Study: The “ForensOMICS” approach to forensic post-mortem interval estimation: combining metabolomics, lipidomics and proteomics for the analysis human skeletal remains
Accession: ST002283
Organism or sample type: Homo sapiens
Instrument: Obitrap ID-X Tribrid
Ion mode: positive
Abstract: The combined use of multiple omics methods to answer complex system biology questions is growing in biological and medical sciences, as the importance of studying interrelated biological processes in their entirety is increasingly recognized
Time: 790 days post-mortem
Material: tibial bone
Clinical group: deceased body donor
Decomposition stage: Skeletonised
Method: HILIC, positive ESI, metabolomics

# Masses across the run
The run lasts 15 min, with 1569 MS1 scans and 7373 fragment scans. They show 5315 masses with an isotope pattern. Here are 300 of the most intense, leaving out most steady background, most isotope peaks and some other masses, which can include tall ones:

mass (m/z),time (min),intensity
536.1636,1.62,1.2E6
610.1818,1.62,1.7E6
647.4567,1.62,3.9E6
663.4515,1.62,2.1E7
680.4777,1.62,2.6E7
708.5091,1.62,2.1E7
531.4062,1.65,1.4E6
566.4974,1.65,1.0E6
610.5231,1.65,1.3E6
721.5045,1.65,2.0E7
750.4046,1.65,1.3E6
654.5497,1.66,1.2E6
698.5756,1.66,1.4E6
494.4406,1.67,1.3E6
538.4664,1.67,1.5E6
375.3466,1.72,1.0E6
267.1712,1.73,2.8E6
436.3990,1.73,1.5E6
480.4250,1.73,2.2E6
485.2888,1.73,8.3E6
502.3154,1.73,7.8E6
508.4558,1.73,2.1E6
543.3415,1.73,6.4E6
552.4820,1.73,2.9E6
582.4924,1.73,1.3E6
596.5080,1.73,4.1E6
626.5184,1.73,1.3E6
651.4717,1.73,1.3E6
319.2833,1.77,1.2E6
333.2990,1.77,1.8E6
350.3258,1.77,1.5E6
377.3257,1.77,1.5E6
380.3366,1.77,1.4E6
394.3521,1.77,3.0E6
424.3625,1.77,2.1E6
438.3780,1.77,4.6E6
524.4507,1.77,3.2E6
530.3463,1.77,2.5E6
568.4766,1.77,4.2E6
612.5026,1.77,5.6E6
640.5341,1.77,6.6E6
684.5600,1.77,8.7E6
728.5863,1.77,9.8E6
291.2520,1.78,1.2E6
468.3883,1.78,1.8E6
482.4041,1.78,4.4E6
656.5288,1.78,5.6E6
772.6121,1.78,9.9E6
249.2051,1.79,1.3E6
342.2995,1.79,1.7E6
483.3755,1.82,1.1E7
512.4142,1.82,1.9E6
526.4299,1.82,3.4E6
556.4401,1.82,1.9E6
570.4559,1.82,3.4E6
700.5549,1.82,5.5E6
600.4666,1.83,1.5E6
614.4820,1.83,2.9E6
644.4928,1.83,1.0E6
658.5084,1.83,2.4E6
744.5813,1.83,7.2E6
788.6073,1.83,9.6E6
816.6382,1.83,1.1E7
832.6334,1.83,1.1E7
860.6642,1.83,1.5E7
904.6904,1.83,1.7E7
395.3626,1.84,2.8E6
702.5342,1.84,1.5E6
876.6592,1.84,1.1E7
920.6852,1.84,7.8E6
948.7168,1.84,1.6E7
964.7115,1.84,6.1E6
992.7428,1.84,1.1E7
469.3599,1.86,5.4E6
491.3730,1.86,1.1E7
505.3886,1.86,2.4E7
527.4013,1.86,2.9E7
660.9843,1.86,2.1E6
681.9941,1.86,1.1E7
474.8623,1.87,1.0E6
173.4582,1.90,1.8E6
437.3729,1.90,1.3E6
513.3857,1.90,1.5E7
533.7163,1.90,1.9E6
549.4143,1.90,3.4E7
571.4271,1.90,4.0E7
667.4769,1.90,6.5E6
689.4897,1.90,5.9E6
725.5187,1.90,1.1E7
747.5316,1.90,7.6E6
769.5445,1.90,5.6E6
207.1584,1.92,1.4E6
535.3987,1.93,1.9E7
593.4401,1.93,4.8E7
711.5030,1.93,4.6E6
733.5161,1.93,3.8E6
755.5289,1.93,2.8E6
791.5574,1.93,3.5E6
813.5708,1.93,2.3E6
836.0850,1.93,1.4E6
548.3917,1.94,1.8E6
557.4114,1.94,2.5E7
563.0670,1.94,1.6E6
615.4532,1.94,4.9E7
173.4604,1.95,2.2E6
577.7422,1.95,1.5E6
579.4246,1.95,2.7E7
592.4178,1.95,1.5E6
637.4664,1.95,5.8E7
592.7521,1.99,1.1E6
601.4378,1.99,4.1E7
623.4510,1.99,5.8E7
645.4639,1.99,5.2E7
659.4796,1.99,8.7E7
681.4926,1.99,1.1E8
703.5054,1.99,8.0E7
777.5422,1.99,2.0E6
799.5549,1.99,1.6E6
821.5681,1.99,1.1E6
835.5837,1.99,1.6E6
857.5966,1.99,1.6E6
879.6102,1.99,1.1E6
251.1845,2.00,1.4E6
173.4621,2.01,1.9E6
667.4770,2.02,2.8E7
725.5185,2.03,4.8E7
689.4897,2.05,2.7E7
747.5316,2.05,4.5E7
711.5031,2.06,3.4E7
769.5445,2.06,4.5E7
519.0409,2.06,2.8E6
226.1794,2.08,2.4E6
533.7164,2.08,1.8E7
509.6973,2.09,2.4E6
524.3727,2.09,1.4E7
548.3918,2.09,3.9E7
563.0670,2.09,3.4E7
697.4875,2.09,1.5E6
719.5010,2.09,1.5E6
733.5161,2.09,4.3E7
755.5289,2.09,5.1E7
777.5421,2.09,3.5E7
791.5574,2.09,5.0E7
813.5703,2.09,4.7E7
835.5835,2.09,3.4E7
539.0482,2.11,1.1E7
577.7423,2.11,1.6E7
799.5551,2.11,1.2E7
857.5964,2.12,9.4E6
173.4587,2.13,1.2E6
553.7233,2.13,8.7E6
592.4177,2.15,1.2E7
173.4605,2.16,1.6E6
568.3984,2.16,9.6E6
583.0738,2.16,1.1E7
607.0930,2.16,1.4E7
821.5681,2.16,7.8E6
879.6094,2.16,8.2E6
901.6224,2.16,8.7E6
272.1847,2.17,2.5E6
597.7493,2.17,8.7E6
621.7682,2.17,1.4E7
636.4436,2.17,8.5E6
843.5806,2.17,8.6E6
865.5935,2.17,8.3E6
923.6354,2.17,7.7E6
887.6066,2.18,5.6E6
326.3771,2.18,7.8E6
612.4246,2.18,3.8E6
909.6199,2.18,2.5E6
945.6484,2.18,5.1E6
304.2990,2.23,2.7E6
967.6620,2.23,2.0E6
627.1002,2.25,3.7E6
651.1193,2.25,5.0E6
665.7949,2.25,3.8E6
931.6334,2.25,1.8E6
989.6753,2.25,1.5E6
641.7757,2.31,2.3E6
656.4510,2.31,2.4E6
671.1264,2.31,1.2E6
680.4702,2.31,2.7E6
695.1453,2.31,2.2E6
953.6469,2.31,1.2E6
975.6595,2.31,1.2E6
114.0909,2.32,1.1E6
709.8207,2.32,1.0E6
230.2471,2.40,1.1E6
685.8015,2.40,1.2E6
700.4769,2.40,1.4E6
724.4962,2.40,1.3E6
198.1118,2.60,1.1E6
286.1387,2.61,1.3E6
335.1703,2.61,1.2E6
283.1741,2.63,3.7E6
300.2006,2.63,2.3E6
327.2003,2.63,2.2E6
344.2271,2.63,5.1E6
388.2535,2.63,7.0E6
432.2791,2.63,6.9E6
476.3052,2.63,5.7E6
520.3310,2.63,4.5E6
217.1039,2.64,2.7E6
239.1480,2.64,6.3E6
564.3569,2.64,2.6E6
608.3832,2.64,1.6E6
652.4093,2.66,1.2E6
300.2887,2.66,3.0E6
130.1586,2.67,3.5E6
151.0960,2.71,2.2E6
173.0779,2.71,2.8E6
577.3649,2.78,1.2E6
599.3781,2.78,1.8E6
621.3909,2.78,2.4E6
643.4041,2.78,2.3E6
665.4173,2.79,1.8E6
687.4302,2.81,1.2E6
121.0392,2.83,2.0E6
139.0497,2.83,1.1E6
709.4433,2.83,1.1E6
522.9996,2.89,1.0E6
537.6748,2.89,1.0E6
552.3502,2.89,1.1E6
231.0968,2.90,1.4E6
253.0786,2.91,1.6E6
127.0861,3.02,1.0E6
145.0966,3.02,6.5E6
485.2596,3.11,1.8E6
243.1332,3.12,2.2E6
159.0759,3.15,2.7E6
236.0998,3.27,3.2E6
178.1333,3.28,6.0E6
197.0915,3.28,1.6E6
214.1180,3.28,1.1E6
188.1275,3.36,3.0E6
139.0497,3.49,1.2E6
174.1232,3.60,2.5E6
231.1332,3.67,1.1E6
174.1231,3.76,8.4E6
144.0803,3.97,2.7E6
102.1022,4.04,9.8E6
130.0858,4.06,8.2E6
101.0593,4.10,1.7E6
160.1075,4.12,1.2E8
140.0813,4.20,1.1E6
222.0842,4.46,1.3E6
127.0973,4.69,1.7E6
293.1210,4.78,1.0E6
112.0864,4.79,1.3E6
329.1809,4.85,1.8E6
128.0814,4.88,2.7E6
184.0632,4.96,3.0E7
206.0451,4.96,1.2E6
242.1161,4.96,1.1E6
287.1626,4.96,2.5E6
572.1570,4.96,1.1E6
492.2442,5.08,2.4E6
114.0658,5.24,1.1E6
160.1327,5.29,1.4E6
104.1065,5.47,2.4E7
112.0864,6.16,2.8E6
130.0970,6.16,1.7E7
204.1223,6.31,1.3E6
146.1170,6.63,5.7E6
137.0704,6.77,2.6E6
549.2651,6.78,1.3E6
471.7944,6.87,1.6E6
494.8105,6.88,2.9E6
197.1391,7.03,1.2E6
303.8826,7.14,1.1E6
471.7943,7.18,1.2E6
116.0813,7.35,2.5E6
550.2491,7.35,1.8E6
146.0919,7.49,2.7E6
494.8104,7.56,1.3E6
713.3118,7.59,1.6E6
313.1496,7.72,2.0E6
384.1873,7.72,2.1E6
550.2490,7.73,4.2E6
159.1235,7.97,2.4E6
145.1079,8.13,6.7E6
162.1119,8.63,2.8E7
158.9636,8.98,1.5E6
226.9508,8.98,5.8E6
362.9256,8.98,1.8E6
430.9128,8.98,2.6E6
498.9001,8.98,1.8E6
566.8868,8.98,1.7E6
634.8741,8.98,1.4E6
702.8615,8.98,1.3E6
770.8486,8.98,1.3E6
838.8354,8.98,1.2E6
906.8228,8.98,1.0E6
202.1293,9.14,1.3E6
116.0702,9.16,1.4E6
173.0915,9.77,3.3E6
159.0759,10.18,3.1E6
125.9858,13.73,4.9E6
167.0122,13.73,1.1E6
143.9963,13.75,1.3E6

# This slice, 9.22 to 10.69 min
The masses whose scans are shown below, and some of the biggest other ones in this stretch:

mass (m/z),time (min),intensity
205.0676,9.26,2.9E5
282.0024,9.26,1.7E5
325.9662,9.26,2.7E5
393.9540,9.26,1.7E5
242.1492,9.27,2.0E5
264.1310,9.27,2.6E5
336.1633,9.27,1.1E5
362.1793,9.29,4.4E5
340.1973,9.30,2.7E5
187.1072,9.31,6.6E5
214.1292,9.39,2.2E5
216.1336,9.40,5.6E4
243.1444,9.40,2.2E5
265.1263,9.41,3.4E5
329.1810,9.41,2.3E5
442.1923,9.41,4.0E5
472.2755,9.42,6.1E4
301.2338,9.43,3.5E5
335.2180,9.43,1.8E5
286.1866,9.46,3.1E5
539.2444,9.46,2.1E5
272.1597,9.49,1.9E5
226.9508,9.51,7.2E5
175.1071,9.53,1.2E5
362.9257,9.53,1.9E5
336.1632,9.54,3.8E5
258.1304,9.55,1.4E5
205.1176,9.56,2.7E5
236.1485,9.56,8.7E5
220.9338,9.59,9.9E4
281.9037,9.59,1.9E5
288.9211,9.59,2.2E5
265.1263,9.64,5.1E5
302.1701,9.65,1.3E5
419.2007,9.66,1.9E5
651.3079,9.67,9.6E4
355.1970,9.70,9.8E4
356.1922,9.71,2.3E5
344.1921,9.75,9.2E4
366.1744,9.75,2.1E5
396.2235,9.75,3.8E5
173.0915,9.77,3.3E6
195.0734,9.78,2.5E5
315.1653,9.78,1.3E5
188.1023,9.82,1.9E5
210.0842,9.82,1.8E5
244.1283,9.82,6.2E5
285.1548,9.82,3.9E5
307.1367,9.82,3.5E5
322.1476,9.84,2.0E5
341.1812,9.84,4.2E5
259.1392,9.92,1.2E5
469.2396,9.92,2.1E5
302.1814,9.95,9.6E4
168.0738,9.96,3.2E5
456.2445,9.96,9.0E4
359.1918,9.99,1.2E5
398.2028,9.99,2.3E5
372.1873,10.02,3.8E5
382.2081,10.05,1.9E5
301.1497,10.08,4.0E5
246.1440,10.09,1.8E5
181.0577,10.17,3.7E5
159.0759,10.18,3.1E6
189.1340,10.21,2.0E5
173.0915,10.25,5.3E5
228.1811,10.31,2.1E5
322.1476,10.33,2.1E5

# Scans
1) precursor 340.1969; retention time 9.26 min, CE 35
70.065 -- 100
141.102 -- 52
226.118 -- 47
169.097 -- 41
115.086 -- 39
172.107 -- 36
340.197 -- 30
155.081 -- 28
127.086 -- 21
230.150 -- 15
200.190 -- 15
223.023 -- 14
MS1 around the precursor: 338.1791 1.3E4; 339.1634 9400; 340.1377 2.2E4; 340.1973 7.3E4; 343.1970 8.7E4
C15H26N5O4+; most likely C15H25N5O4 as [M+H]+. No structure assigned. Class: Polypeptides.
Fragment ions: 340.197: C15H26N5O4+ precursor | 226.118: C10H16N3O3+ | 172.107: C7H14N3O2+ | 169.097: C8H13N2O2+ | 155.081: C7H11N2O2+ | 141.102: C7H13N2O+ | 127.086: C6H11N2O+ | 115.086: C5H11N2O+ | 70.065: C4H8N+
Candidates for C15H25N5O4 [M+H]+, with the chance of each: CC(NC(=O)C1CCCN1)C(=O)NCC(=O)N1CCCC1C(N)=O (in silico) (15%) | other (85%)

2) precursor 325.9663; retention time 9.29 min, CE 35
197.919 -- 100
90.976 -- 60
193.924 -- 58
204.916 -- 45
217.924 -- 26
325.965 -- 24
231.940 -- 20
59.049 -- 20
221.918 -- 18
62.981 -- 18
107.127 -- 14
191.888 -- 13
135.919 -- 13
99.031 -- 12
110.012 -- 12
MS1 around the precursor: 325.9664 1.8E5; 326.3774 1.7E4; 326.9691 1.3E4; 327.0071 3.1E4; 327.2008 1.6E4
Likely inorganic or metal-containing ion.

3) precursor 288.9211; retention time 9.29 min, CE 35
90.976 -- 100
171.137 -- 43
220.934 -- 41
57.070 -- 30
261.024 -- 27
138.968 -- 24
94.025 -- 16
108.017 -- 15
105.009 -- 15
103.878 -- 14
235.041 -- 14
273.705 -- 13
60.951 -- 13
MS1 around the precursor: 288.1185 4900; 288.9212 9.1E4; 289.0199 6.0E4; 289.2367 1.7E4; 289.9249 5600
No annotation.

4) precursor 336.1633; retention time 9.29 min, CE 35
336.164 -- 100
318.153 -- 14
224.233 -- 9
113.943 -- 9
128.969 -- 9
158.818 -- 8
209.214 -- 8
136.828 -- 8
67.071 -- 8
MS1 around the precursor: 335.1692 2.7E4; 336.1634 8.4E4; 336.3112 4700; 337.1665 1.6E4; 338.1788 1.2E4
Composition C13H23N5NaO4+; not identified further. This ion alone may not settle the call.

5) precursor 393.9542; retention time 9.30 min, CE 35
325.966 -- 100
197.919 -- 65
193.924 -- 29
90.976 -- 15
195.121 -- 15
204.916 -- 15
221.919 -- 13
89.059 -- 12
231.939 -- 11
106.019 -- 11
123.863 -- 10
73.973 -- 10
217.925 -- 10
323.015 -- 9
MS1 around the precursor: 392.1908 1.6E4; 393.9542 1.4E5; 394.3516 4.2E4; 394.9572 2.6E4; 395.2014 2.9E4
Likely inorganic or metal-containing ion.

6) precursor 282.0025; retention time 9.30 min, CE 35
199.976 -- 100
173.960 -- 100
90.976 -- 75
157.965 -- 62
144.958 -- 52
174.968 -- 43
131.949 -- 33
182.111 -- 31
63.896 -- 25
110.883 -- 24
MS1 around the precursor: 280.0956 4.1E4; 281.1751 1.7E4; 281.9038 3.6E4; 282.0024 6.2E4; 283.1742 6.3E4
Likely inorganic or metal-containing ion.

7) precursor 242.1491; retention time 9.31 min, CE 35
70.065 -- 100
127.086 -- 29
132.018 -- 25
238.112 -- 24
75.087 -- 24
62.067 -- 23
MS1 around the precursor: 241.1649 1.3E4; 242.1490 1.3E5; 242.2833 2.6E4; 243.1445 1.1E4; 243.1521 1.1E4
C11H20N3O3+; most likely C11H19N3O3 as [M+H]+. No structure assigned. This scan alone may not settle the call.
Fragment ions: 127.086: C6H11N2O+ | 70.065: C4H8N+
Candidates for C11H19N3O3 [M+H]+, with the chance of each: NCC(=O)N1CCCC1C(=O)N1CCC(O)C1 (in silico) (6%) | N-(2-morpholin-4-yl-2-oxoethyl)pyrrolidine-2-carboxamide, O=C(NCC(=O)N1CCOCC1)C1CCCN1 (5%) | other (89%)

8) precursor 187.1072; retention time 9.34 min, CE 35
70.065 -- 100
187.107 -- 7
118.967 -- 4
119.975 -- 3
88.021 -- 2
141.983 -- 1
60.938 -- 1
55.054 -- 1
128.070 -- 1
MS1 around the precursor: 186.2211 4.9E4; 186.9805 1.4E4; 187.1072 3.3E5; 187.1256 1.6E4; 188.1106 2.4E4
C8H15N2O3+; most likely C8H14N2O3 as [M+H]+. No structure assigned. Class: Carboxylic acids and derivatives.
Fragment ions: 187.107: C8H15N2O3+ precursor | 70.065: C4H8N+
Candidates for C8H14N2O3 [M+H]+, with the chance of each: H-pro-ala-oh, CC(NC(=O)C1CCCN1)C(=O)O (38%) | Alanyl-proline, CC(N)C(=O)N1CCCC1C(=O)O (4%) | other (58%)

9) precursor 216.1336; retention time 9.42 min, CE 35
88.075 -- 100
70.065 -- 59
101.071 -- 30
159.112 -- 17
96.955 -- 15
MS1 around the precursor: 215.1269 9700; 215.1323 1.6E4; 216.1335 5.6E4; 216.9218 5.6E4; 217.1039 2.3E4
C9H18N3O3+; most likely C9H17N3O3 as [M+H]+. No structure assigned. Class: Carboxylic acids and derivatives.
Fragment ions: 159.112: C7H15N2O2+ loss of C2H3NO | 101.071: C4H9N2O+ | 88.075: C4H10NO+ | 70.065: C4H8N+

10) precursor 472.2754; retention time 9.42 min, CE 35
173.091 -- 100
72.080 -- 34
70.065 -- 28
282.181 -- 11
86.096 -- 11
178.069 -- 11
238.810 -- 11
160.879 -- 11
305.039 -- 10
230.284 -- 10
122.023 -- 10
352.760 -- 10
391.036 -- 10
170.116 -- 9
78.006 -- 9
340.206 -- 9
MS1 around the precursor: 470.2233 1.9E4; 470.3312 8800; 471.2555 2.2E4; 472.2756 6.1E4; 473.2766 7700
C21H38N5O7+; most likely C21H37N5O7 as [M+H]+. No structure assigned. Class: Polypeptides.
Fragment ions: 340.206: C13H30N3O7+ | 282.181: C14H24N3O3+ | 173.091: C7H13N2O3+ | 170.116: C9H16NO2+ | 122.023: C6H4NO2+ | 86.096: C5H12N+ | 72.080: C4H10N+ | 70.065: C4H8N+
Candidates for C21H37N5O7 [M+H]+, with the chance of each: CC(C)C(NC(=O)C(N)C(C)O)C(=O)NC(C(=O)N1CCCC1C(=O)NCC(=O)O)C(C)C (6%) | CC(C)C(N)C(=O)NC(C(=O)NC(C(=O)N1CCCC1C(=O)NCC(=O)O)C(C)C)C(C)O (in silico) (5%) | CCC(C)C(N)C(=O)NC(CO)C(=O)NC(C(=O)N1CCCC1C(=O)NCC(=O)O)C(C)C (in silico) (4%) | other (85%)

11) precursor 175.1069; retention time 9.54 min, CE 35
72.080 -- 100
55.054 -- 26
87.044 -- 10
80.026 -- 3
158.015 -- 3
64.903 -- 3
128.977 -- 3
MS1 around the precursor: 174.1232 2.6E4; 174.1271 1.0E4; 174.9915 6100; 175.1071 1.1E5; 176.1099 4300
C7H15N2O3+; most likely C7H14N2O3 as [M+H]+. No structure assigned. Class: Carboxylic acids and derivatives.
Fragment ions: 87.044: C4H7O2+ loss of C3H8N2O | 72.080: C4H10N+ | 55.054: C4H7+
Candidates for C7H14N2O3 [M+H]+, with the chance of each: Gly-Val, CC(C)C(NC(=O)CN)C(=O)O (8%) | val-gly, CC(C)C(N)C(=O)NCC(=O)O (3%) | other (89%)

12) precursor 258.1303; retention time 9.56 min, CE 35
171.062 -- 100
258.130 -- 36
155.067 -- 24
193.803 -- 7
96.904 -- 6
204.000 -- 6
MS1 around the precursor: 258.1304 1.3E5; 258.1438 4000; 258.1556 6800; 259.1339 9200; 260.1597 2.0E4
Composition C10H21NNaO5+; not identified further.
Fragment ions: 258.130: C10H21NNaO5+ precursor | 171.062: C6H12NaO4+ loss of C4H9NO | 155.067: C6H12NaO3+

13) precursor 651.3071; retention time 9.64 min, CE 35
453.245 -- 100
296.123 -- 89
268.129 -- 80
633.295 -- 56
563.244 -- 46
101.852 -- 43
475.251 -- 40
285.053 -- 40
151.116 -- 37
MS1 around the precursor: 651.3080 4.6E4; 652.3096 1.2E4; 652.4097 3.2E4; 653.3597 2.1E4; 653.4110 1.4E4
Level 4: C34H40F2N6O5 | [M+H]+.
Fragment ions: 633.295: C34H39F2N6O4+ loss of H2O | 563.244: C31H33F2N4O4+ loss of C3H8N2O | 453.245: C26H31F2N4O+ | 268.129: C9H19FN3O5+

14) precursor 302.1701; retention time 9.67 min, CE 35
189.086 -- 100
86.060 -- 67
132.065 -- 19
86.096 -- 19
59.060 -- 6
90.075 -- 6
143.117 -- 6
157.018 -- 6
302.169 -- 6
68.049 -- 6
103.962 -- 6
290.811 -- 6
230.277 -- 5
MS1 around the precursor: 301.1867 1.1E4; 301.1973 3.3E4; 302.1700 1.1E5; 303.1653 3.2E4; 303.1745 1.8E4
C13H24N3O5+; most likely C13H23N3O5 as [M+H]+. No structure assigned. Class: Carboxylic acids and derivatives.
Fragment ions: 302.169: C13H24N3O5+ precursor | 189.086: C7H13N2O4+ | 143.117: C7H15N2O+ | 132.065: C5H10NO3+ | 86.096: C5H12N+ | 86.060: C4H8NO+ | 68.049: C4H6N+ | 59.060: C2H7N2+
Candidates for C13H23N3O5 [M+H]+, with the chance of each: CC(C)CC(N)C(=O)N1CC(O)CC1C(=O)NCC(=O)O (in silico) (9%) | CCC(C)C(N)C(=O)N1CC(O)CC1C(=O)NCC(=O)O (in silico) (6%) | other (85%)

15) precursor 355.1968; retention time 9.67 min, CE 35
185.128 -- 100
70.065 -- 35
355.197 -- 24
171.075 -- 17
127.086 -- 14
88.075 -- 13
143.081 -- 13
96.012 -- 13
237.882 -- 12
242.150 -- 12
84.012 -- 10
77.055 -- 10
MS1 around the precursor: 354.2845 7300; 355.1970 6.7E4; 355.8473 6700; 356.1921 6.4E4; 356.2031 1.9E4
C16H27N4O5+; most likely C16H26N4O5 as [M+H]+. No structure assigned. Class: Carboxylic acids and derivatives.
Fragment ions: 355.197: C16H27N4O5+ precursor | 185.128: C9H17N2O2+ | 171.075: C7H11N2O3+ | 143.081: C6H11N2O2+ | 127.086: C6H11N2O+ | 88.075: C4H10NO+ | 70.065: C4H8N+
Candidates for C16H26N4O5 [M+H]+, with the chance of each: O=C(NCC(=O)N1CCCC1C(=O)N1CCOCC1)C1CC(O)CN1 (in silico) (13%) | other (87%)

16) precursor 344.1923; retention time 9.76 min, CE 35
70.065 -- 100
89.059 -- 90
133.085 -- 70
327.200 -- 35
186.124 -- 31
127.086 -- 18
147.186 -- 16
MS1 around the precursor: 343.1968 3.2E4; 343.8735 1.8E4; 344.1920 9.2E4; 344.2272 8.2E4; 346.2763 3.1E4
Unknown. The spectrum may be mixed.

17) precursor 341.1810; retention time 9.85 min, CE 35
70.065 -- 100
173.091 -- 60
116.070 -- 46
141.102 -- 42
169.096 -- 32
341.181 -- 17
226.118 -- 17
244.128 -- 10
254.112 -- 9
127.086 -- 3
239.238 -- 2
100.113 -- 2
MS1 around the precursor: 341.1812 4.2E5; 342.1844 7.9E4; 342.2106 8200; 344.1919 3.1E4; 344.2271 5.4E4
C15H25N4O5+; most likely C15H24N4O5 as [M+H]+. No structure assigned. Class: Polypeptides.
Fragment ions: 341.181: C15H25N4O5+ precursor | 254.112: C11H16N3O4+ loss of C4H9NO | 244.128: C10H18N3O4+ loss of C5H7NO | 226.118: C10H16N3O3+ | 173.091: C7H13N2O3+ | 169.096: C8H13N2O2+ | 141.102: C7H13N2O+ | 116.070: C5H10NO2+ | 70.065: C4H8N+
Candidates for C15H24N4O5 [M+H]+, with the chance of each: CC(NC(=O)C1CCCN1)C(=O)NCC(=O)N1CCCC1C(=O)O (in silico) (23%) | other (77%)

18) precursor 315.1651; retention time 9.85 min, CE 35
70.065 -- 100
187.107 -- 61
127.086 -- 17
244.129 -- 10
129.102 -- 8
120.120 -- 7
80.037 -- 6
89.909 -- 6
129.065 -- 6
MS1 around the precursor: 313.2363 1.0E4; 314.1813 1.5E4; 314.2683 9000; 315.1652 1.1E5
C13H23N4O5+; most likely C13H22N4O5 as [M+H]+. No structure assigned. Class: Polypeptides.
Fragment ions: 244.129: C10H18N3O4+ loss of C3H5NO | 187.107: C8H15N2O3+ | 129.102: C6H13N2O+ | 129.065: C5H9N2O2+ | 127.086: C6H11N2O+ | 70.065: C4H8N+
Candidates for C13H22N4O5 [M+H]+, with the chance of each: CC(N)C(=O)NCC(=O)N1CCCC1C(=O)NC(C)C(=O)O (in silico) (21%) | other (79%)

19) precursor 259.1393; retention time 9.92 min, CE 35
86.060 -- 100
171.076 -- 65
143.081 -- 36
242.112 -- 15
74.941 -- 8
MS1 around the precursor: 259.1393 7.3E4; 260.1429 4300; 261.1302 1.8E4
C10H19N4O4+; most likely C10H18N4O4 as [M+H]+. No structure assigned. Class: Carboxylic acids and derivatives.
Fragment ions: 242.112: C10H16N3O4+ loss of NH3 | 171.076: C7H11N2O3+ loss of C3H8N2O | 143.081: C6H11N2O2+ | 86.060: C4H8NO+
Candidates for C10H18N4O4 [M+H]+, with the chance of each: CC(NC(=O)C1CC(O)CN1C(=O)CN)C(N)=O (in silico) (14%) | CC(NC(=O)CNC(=O)C1CC(O)CN1)C(N)=O (in silico) (4%) | other (82%)

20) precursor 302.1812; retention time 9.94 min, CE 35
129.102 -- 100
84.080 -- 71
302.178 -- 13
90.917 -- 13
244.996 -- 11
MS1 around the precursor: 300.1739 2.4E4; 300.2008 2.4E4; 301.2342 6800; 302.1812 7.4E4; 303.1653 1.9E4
Composition C12H24N5O4+; not identified further. This ion alone may not settle the call.
Fragment ions: 302.178: C12H24N5O4+ precursor | 129.102: C6H13N2O+ | 84.080: C5H10N+

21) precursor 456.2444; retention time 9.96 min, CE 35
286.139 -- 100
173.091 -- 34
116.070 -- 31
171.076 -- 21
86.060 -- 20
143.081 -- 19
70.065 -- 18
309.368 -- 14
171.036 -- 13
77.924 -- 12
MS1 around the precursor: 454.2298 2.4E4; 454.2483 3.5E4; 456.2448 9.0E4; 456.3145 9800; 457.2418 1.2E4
C20H34N5O7+; most likely C20H33N5O7 as [M+H]+. No structure assigned. Class: Carboxylic acids and derivatives.
Fragment ions: 286.139: C12H20N3O5+ | 173.091: C7H13N2O3+ | 171.076: C7H11N2O3+ | 143.081: C6H11N2O2+ | 116.070: C5H10NO2+ | 86.060: C4H8NO+ | 70.065: C4H8N+

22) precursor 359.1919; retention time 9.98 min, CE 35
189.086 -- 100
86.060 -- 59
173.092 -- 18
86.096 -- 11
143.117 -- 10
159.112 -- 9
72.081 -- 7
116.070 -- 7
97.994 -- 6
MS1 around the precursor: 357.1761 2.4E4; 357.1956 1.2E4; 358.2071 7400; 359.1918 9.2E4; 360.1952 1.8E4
C15H27N4O6+; most likely C15H26N4O6 as [M+H]+. No structure assigned. Class: Carboxylic acids and derivatives.
Fragment ions: 189.086: C7H13N2O4+ | 173.092: C7H13N2O3+ | 159.112: C7H15N2O2+ | 143.117: C7H15N2O+ | 116.070: C5H10NO2+ | 86.096: C5H12N+ | 86.060: C4H8NO+ | 72.081: C4H10N+
Candidates for C15H26N4O6 [M+H]+, with the chance of each: CC(C)CC(NC(=O)CN)C(=O)N1CC(O)CC1C(=O)NCC(=O)O (in silico) (10%) | CCC(C)C(NC(=O)CN)C(=O)N1CC(O)CC1C(=O)NCC(=O)O (in silico) (4%) | other (86%)

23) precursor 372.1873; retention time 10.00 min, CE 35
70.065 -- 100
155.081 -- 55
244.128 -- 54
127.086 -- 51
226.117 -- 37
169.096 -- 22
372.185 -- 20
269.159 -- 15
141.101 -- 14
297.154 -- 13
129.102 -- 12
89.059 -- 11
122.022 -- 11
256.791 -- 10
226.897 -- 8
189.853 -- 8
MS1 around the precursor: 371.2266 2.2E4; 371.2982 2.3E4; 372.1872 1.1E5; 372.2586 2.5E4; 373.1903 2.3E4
C15H26N5O6+; most likely C15H25N5O6 as [M+H]+. No structure assigned. Class: Polypeptides.
Fragment ions: 372.185: C15H26N5O6+ precursor | 297.154: C13H21N4O4+ loss of C2H5NO2 | 269.159: C12H21N4O3+ | 244.128: C10H18N3O4+ | 226.117: C10H16N3O3+ | 169.096: C8H13N2O2+ | 155.081: C7H11N2O2+ | 141.101: C7H13N2O+ | 129.102: C6H13N2O+ | 127.086: C6H11N2O+ | 122.022: C6H4NO2+ | 89.059: C4H9O2+ | 70.065: C4H8N+
Candidates for C15H25N5O6 [M+H]+, with the chance of each: CC(N)C(=O)NCC(=O)N1CCCC1C(=O)NC(C)C(=O)NCC(=O)O (in silico) (21%) | other (79%)

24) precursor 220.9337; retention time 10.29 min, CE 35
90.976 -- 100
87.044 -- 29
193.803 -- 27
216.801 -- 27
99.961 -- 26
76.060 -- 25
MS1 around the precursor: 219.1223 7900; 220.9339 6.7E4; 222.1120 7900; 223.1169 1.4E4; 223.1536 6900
Likely inorganic or metal-containing ion.

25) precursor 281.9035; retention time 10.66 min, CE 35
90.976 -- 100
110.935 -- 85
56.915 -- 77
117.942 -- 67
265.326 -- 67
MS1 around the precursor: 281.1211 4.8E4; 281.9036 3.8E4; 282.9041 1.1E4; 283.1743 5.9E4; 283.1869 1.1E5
Likely inorganic or metal-containing ion.

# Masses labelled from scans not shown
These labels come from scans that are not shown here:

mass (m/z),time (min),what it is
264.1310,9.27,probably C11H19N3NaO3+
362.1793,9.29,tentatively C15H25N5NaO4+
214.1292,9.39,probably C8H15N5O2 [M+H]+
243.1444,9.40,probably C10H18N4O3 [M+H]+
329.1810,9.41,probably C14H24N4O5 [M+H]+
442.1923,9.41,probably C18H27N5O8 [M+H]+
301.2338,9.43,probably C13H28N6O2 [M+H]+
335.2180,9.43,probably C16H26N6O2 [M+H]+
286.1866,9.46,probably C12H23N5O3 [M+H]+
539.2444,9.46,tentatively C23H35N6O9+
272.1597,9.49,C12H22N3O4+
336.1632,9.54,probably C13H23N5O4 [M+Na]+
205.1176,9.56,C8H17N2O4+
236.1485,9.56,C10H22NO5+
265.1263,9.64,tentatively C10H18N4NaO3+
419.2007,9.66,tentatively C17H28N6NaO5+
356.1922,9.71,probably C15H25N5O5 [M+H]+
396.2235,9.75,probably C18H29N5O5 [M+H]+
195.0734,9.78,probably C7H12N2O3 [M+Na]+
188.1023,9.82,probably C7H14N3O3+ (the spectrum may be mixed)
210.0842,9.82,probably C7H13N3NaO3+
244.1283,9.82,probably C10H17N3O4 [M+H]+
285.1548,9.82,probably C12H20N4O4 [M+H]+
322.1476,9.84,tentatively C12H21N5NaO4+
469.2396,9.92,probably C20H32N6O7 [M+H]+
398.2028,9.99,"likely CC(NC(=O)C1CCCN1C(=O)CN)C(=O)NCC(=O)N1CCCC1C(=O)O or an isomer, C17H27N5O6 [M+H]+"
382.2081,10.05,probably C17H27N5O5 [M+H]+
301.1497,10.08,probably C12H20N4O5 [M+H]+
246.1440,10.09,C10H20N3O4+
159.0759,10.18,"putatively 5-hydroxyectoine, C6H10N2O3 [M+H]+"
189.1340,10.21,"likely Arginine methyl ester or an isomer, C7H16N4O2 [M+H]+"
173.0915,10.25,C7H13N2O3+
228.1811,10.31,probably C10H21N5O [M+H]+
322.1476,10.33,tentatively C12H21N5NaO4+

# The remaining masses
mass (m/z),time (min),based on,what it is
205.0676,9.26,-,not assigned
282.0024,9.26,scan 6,probably an inorganic or metal-containing ion
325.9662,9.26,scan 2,probably an inorganic or metal-containing ion
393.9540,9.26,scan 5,probably an inorganic or metal-containing ion
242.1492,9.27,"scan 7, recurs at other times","probably C11H19N3O3 [M+H]+ (perhaps background, or a peak's tail)"
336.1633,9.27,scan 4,probably C13H23N5NaO4+
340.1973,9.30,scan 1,probably C15H25N5O4 [M+H]+
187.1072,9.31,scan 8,probably C8H14N2O3 [M+H]+
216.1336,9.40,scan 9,probably C9H17N3O3 [M+H]+
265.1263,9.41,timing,probably [M+Na]+ of the molecule that gives 243.1444 (C10H18N4O3)
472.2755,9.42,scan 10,probably C21H37N5O7 [M+H]+
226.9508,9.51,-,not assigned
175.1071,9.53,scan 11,probably C7H14N2O3 [M+H]+
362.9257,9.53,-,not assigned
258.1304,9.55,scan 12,C10H21NNaO5+
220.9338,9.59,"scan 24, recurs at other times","probably an inorganic or metal-containing ion (perhaps background, or a peak's tail)"
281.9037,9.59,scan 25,probably an inorganic or metal-containing ion
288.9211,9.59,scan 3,not assigned
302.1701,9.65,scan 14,probably C13H23N3O5 [M+H]+
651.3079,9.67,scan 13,probably C34H40F2N6O5 [M+H]+
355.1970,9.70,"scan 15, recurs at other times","probably C16H26N4O5 [M+H]+ (perhaps background, or a peak's tail)"
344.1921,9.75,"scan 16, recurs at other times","not assigned (perhaps background, or a peak's tail)"
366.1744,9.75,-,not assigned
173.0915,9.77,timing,probably [M+H]+ of the molecule that gives 195.0734 (C7H12N2O3)
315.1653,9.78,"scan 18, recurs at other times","probably C13H22N4O5 [M+H]+ (perhaps background, or a peak's tail)"
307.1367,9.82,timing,probably [M+Na]+ of the molecule that gives 285.1548 (C12H20N4O4)
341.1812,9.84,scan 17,probably C15H24N4O5 [M+H]+
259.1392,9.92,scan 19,probably C10H18N4O4 [M+H]+
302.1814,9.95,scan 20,probably C12H24N5O4+
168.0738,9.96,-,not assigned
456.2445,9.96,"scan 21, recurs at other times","probably C20H33N5O7 [M+H]+ (perhaps background, or a peak's tail)"
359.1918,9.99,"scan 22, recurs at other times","probably C15H26N4O6 [M+H]+ (perhaps background, or a peak's tail)"
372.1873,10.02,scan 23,probably C15H25N5O6 [M+H]+
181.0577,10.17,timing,probably [M+Na]+ of the molecule that gives 159.0759 (putatively 5-hydroxyectoine)

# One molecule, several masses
- At 9.40 min, 2 masses probably come from one molecule, C10H18N4O3: 243.1444 [M+H]+ and 265.1263 [M+Na]+.
- At 9.78 min, 2 masses probably come from one molecule, C7H12N2O3: 195.0734 [M+Na]+ and 173.0915 [M+H]+.
- At 9.82 min, 2 masses probably come from one molecule, C12H20N4O4: 285.1548 [M+H]+ and 307.1367 [M+Na]+.
- At 10.18 min, 2 masses probably come from one molecule, putatively 5-hydroxyectoine (C6H10N2O3): 159.0759 [M+H]+ and 181.0577 [M+Na]+.